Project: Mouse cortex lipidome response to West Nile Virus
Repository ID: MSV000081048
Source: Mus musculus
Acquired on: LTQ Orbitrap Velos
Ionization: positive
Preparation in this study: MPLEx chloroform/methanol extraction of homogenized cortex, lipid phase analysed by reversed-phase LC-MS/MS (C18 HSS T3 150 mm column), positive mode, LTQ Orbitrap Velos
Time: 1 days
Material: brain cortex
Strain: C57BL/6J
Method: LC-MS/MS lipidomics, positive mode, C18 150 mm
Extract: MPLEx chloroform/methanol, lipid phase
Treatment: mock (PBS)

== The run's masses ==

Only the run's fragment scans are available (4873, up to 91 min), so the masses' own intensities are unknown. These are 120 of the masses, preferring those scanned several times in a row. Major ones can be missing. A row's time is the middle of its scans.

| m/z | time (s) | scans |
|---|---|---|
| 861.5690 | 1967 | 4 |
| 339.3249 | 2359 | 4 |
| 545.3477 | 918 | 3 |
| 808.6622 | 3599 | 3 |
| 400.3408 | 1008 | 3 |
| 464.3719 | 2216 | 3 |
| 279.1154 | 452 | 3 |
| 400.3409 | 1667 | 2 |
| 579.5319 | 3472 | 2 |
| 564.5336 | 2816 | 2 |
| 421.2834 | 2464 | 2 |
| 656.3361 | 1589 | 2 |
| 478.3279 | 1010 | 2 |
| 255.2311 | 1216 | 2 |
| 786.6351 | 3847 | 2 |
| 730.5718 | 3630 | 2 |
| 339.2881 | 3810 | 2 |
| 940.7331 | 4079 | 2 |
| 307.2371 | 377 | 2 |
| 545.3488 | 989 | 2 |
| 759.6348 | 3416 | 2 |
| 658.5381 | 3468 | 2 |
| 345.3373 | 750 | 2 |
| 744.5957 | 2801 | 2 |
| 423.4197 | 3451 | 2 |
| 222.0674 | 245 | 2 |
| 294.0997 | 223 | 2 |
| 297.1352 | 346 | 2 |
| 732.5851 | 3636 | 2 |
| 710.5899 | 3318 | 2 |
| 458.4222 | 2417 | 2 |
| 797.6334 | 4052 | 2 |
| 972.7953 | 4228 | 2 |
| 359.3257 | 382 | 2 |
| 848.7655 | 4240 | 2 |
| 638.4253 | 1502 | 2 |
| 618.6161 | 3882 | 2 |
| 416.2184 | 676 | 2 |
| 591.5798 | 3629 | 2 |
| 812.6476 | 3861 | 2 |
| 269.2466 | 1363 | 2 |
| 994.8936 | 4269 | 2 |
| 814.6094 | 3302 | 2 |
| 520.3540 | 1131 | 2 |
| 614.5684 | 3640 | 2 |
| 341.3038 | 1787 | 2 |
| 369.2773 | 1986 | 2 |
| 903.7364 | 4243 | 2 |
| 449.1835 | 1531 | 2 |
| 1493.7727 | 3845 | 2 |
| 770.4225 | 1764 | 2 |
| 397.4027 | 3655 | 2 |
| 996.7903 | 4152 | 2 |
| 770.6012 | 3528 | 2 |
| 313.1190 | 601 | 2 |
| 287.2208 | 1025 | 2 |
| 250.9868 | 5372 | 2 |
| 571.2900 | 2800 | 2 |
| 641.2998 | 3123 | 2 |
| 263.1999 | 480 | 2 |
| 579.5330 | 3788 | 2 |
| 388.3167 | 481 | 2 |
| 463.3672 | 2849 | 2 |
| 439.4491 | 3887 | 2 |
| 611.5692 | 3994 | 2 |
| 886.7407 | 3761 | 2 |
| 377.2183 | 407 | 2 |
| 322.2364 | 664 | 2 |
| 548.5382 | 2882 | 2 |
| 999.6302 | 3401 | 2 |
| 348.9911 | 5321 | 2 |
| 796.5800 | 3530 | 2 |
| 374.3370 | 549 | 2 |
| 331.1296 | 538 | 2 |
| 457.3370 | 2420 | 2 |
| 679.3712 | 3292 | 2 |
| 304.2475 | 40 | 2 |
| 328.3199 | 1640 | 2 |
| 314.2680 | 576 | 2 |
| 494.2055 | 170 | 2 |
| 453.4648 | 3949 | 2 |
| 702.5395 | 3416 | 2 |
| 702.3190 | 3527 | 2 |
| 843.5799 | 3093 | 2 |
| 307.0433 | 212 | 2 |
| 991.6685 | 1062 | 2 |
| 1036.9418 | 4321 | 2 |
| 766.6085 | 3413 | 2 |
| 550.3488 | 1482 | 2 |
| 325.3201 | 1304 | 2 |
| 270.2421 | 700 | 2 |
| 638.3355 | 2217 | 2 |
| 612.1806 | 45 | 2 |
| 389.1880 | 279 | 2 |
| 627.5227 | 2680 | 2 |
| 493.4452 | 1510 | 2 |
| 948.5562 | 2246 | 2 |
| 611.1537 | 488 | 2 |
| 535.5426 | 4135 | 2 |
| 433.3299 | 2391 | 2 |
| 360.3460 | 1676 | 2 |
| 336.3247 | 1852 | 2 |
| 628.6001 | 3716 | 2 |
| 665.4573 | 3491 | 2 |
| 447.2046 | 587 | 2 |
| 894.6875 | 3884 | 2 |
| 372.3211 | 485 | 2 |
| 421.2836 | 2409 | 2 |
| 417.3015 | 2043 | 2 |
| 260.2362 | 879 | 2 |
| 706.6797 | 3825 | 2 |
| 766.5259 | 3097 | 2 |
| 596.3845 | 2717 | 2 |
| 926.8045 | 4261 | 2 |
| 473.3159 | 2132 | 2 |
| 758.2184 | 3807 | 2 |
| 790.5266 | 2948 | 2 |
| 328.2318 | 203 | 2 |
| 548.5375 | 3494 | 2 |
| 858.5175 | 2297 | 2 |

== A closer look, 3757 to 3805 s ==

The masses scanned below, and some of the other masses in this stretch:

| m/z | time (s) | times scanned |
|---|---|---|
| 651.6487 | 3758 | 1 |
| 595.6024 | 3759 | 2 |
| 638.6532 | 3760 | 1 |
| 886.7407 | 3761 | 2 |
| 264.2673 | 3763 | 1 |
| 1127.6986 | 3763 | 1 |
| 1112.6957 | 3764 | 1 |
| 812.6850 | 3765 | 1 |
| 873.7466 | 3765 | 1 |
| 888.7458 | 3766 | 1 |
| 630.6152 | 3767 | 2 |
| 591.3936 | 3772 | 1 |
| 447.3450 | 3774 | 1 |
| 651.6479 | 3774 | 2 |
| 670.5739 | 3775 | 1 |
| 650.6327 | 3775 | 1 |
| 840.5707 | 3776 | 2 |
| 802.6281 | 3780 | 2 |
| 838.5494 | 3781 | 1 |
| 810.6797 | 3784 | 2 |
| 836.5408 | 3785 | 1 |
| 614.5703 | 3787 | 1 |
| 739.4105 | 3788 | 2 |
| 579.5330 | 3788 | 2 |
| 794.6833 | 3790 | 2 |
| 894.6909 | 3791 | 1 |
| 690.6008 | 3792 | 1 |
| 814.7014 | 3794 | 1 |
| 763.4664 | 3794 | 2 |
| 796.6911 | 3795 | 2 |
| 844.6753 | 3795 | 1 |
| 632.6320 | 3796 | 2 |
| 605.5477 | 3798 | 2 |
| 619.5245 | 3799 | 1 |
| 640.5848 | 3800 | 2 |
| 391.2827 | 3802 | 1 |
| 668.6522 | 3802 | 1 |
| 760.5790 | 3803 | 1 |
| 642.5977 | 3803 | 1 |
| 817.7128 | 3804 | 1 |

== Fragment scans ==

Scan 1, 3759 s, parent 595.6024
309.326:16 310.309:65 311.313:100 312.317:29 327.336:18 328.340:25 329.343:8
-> Ion formula probably C38H77N2O2+. What was isolated is the M+2 isotope of that ion.

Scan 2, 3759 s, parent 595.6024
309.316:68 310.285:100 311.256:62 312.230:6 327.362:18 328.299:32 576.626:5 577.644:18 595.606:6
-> Ion formula probably C38H77N2O2+. What was isolated is the M+2 isotope of that ion.

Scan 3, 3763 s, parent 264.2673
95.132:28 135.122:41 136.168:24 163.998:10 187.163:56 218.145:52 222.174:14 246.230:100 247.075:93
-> Ion formula probably C18H34N+. This scan alone may not settle the call. Much of the strong signal is not assigned to this ion.

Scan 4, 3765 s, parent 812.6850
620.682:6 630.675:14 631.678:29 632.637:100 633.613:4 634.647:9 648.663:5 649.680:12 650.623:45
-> Ion formula probably C48H92NO8+. What was isolated is the M+2 isotope of that ion.

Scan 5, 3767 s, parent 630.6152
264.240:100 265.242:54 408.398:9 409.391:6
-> Ion formula probably C42H80NO2+. This scan alone may not settle the call.

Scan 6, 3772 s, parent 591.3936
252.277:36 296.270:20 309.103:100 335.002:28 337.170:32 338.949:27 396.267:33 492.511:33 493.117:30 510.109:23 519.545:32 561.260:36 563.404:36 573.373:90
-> Composition C38H56O3P+; not identified further. This scan alone may not settle the call.

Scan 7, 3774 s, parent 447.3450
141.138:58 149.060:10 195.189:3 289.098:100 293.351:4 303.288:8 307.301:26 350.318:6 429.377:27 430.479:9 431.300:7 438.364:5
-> Ion formula probably C28H47O4+. Much of the strong signal is not assigned to this ion.

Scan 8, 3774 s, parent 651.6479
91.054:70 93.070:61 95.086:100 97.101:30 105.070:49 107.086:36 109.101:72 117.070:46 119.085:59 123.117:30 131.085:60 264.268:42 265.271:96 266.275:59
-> Low-mass fragments fit 131.085 C10H11+, 123.117 C9H15+, 119.085 C9H11+, 117.070 C9H9+, 109.101 C8H13+, 107.086 C8H11+, 105.070 C8H9+, 97.101 C7H13+, 95.086 C7H11+, 93.070 C7H9+, 91.054 C7H7+. Possible markers: 91.054 (benzyl or tropylium). Formula: undetermined. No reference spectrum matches.

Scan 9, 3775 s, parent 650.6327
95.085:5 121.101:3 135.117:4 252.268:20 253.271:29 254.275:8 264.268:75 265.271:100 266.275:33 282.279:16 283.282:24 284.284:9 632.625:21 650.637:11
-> Ion formula probably C42H82NO3+. What was isolated is the M+2 isotope of that ion.

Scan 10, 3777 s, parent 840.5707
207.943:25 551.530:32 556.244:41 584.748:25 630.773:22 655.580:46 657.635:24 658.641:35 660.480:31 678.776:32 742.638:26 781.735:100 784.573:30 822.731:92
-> Ion formula probably C46H83NO10P+.

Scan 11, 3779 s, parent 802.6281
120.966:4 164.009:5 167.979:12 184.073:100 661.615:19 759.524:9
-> Ion formula probably C45H89NO8P+. This scan alone may not settle the call. Estimated probability 0.70.
Peak assignments: 184.073 C5H15NO4P+ | 661.615 C43H81O4+ (loss of C2H8NO4P)

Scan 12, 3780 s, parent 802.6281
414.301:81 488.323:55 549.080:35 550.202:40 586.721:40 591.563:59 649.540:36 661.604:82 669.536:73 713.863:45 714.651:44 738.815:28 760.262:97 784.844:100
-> Ion formula probably C45H89NO8P+.

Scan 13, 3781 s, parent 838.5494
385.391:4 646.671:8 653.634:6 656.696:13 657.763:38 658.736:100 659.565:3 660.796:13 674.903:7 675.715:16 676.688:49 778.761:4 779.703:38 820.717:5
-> Ion formula probably C46H79NO10P+. What was isolated is the M+2 isotope of that ion.

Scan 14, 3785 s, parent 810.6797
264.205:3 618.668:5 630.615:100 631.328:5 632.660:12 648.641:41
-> Ion formula probably C48H92NO8+. Estimated probability 0.77. Likely class: Sphingolipids.
Peak assignments: 630.615 C42H80NO2+ (loss of C6H12O6)

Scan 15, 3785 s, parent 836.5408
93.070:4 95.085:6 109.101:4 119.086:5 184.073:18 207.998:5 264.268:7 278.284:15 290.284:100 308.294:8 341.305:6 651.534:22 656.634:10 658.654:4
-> Likely formula C46H78NO10P ([M+H]+, ion C46H79NO10P+). Estimated probability 0.89.
Peak assignments: 93.070 C7H9+ | 95.085 C7H11+ | 109.101 C8H13+ | 119.086 C9H11+ | 184.073 C5H15NO4P+ | 264.268 C18H34N+ | 278.284 C19H36N+ | 290.284 C20H36N+ | 308.294 C20H38NO+ | 341.305 C21H41O3+

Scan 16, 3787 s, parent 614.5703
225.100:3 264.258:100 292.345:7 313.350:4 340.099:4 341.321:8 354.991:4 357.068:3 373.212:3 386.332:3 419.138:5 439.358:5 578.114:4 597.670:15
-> Ion formula probably C37H76NO5+. This scan alone may not settle the call. Much of the strong signal is not assigned to this ion.

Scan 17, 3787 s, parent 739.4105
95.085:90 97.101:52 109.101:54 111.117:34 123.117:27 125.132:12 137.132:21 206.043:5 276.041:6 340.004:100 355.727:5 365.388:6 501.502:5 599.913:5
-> Low-mass fragments fit 137.132 C10H17+, 125.132 C9H17+, 123.117 C9H15+, 111.117 C8H15+, 109.101 C8H13+, 97.101 C7H13+, 95.085 C7H11+. Formula: undetermined. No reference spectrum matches.

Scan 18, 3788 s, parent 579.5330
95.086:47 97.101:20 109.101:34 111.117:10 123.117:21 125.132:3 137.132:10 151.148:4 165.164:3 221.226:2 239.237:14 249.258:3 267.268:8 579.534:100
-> Ion formula probably C37H71O4+.
Peak assignments: 95.086 C7H11+ | 97.101 C7H13+ | 109.101 C8H13+ | 111.117 C8H15+ | 123.117 C9H15+ | 125.132 C9H17+ | 137.132 C10H17+ | 151.148 C11H19+ | 165.164 C12H21+ | 221.226 C16H29+ | 239.237 C16H31O+ | 249.258 C18H33+ | 267.268 C18H35O+ | 579.534 C37H71O4+ (precursor)

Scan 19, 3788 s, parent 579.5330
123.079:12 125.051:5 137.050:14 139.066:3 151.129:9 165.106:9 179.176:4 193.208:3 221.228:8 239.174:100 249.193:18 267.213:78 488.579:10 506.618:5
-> Composition C37H71O4+; not identified further. This scan alone may not settle the call.

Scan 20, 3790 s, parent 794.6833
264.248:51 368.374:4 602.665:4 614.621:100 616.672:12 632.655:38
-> Likely the lipid HexCer 42:1;O2 (C48H93NO8, [M+H-H2O]+). Estimated probability 0.72.
Peak assignments: 614.621 C42H80NO+ (loss of C6H12O6) | 616.672 C43H86N+ (loss of C5H6O7)

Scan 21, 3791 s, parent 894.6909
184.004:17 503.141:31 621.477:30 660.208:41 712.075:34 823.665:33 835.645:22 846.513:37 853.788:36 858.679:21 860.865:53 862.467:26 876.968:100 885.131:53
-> Ion formula probably C52H97NO8P+. This scan alone may not settle the call.

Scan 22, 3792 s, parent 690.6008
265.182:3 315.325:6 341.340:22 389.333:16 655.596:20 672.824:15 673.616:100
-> Ion formula probably C43H80NO5+. This scan alone may not settle the call. Much of the strong signal is not assigned to this ion.

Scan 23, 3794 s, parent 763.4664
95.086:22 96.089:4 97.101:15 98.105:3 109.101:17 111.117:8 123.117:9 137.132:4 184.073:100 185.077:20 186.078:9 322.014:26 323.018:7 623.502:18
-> Low-mass fragments fit 123.117 C9H15+, 111.117 C8H15+, 109.101 C8H13+, 97.101 C7H13+, 95.086 C7H11+. Formula: undetermined. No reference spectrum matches.

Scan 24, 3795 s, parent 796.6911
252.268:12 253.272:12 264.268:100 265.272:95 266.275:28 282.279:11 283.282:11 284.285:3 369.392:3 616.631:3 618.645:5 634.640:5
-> Ion formula probably C48H92NO7+. What was isolated is the M+2 isotope of that ion.

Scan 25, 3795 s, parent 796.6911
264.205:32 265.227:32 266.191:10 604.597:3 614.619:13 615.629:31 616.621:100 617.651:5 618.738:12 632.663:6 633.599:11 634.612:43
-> Ion formula probably C48H92NO7+. What was isolated is the M+2 isotope of that ion.

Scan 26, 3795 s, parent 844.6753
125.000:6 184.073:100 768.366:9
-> phosphatidylcholine; PC 40:1; C48H94NO8P; [M+H]+. Sum composition; the individual chains are not resolved.
Peak assignments: 125.000 C2H6O4P+ | 184.073 C5H15NO4P+

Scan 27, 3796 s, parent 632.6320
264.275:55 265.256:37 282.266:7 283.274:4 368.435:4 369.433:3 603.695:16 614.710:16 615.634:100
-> Composition C42H82NO2+; not identified further. This scan alone may not settle the call. Much of the strong signal is not assigned to this ion.

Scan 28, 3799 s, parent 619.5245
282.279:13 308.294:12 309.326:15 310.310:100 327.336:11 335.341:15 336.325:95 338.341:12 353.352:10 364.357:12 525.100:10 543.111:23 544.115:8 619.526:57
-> Ion formula probably C37H72NaO5+. This scan alone may not settle the call. Much of the strong signal is not assigned to this ion.

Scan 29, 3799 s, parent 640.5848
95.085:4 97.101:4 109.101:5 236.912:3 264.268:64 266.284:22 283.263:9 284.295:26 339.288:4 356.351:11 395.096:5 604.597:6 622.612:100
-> Ion formula probably C39H78NO5+. Estimated probability 0.81. Likely class: Sphingolipids.
Peak assignments: 95.085 C7H11+ | 109.101 C8H13+ | 264.268 C18H34N+ | 266.284 C18H36N+ | 283.263 C18H35O2+ | 284.295 C18H38NO+ | 356.351 C22H46NO2+

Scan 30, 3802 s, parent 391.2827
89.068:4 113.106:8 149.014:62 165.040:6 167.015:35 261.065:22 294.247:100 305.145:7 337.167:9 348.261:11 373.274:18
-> Ion formula probably C24H39O4+. Much of the strong signal is not assigned to this ion.

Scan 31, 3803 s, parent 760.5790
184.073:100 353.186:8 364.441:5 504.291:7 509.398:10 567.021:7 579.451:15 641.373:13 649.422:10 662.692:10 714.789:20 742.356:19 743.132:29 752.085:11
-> PC 34:1, C42H82NO8P, [M+H]+; phosphatidylcholine by its class-specific fragments. Sum composition; the individual chains are not resolved.
Peak assignments: 184.073 C5H15NO4P+ | 353.186 C19H30O4P+ | 509.398 C27H58O6P+

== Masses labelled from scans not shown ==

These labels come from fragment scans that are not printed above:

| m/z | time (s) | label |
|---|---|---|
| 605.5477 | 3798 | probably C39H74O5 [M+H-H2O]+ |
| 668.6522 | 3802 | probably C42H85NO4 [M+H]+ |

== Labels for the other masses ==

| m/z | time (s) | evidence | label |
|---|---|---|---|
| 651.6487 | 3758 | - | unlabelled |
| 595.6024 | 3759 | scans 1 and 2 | perhaps an isotope peak of C38H77N2O2+ |
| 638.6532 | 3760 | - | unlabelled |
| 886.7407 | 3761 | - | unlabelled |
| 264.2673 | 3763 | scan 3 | tentatively C18H34N+ (the spectrum may be mixed) |
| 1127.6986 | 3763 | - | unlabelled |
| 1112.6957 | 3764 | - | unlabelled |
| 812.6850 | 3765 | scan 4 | perhaps an isotope peak of C48H92NO8+ |
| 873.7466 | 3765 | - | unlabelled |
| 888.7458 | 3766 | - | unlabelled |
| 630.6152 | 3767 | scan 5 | tentatively C42H80NO2+ |
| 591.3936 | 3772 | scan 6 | probably C38H56O3P+ |
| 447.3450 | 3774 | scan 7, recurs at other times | tentatively C28H47O4+ (the spectrum may be mixed) (perhaps background, or a peak's tail) |
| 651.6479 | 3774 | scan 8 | unlabelled |
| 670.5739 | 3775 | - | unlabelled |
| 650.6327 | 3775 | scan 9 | perhaps an isotope peak of C42H82NO3+ |
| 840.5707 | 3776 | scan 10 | tentatively C46H83NO10P+ |
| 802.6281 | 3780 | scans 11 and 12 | tentatively C45H89NO8P+ |
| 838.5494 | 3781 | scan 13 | perhaps an isotope peak of C46H79NO10P+ |
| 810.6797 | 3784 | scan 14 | tentatively C48H92NO8+ |
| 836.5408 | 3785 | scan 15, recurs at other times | probably C46H78NO10P [M+H]+ (perhaps background, or a peak's tail) |
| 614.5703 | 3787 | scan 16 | tentatively C37H76NO5+ (the spectrum may be mixed) |
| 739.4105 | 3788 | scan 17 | unlabelled |
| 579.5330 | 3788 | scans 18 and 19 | tentatively C37H71O4+ |
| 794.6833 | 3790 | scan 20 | likely HexCer 42:1;O2, C48H93NO8 [M+H-H2O]+ |
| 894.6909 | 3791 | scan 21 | tentatively C52H97NO8P+ |
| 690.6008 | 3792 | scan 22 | tentatively C43H80NO5+ (the spectrum may be mixed) |
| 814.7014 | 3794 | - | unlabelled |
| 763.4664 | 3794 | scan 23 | unlabelled |
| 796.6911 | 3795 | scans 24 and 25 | perhaps an isotope peak of C48H92NO7+ |
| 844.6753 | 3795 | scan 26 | PC 40:1, C48H94NO8P [M+H]+ |
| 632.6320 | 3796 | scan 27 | probably C42H82NO2+ (the spectrum may be mixed) |
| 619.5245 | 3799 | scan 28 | tentatively C37H72NaO5+ (the spectrum may be mixed) |
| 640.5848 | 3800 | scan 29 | tentatively C39H78NO5+ |
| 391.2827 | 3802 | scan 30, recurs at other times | tentatively C24H39O4+ (the spectrum may be mixed) (perhaps background, or a peak's tail) |
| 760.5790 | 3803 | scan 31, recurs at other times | PC 34:1, C42H82NO8P [M+H]+ (perhaps background, or a peak's tail) |
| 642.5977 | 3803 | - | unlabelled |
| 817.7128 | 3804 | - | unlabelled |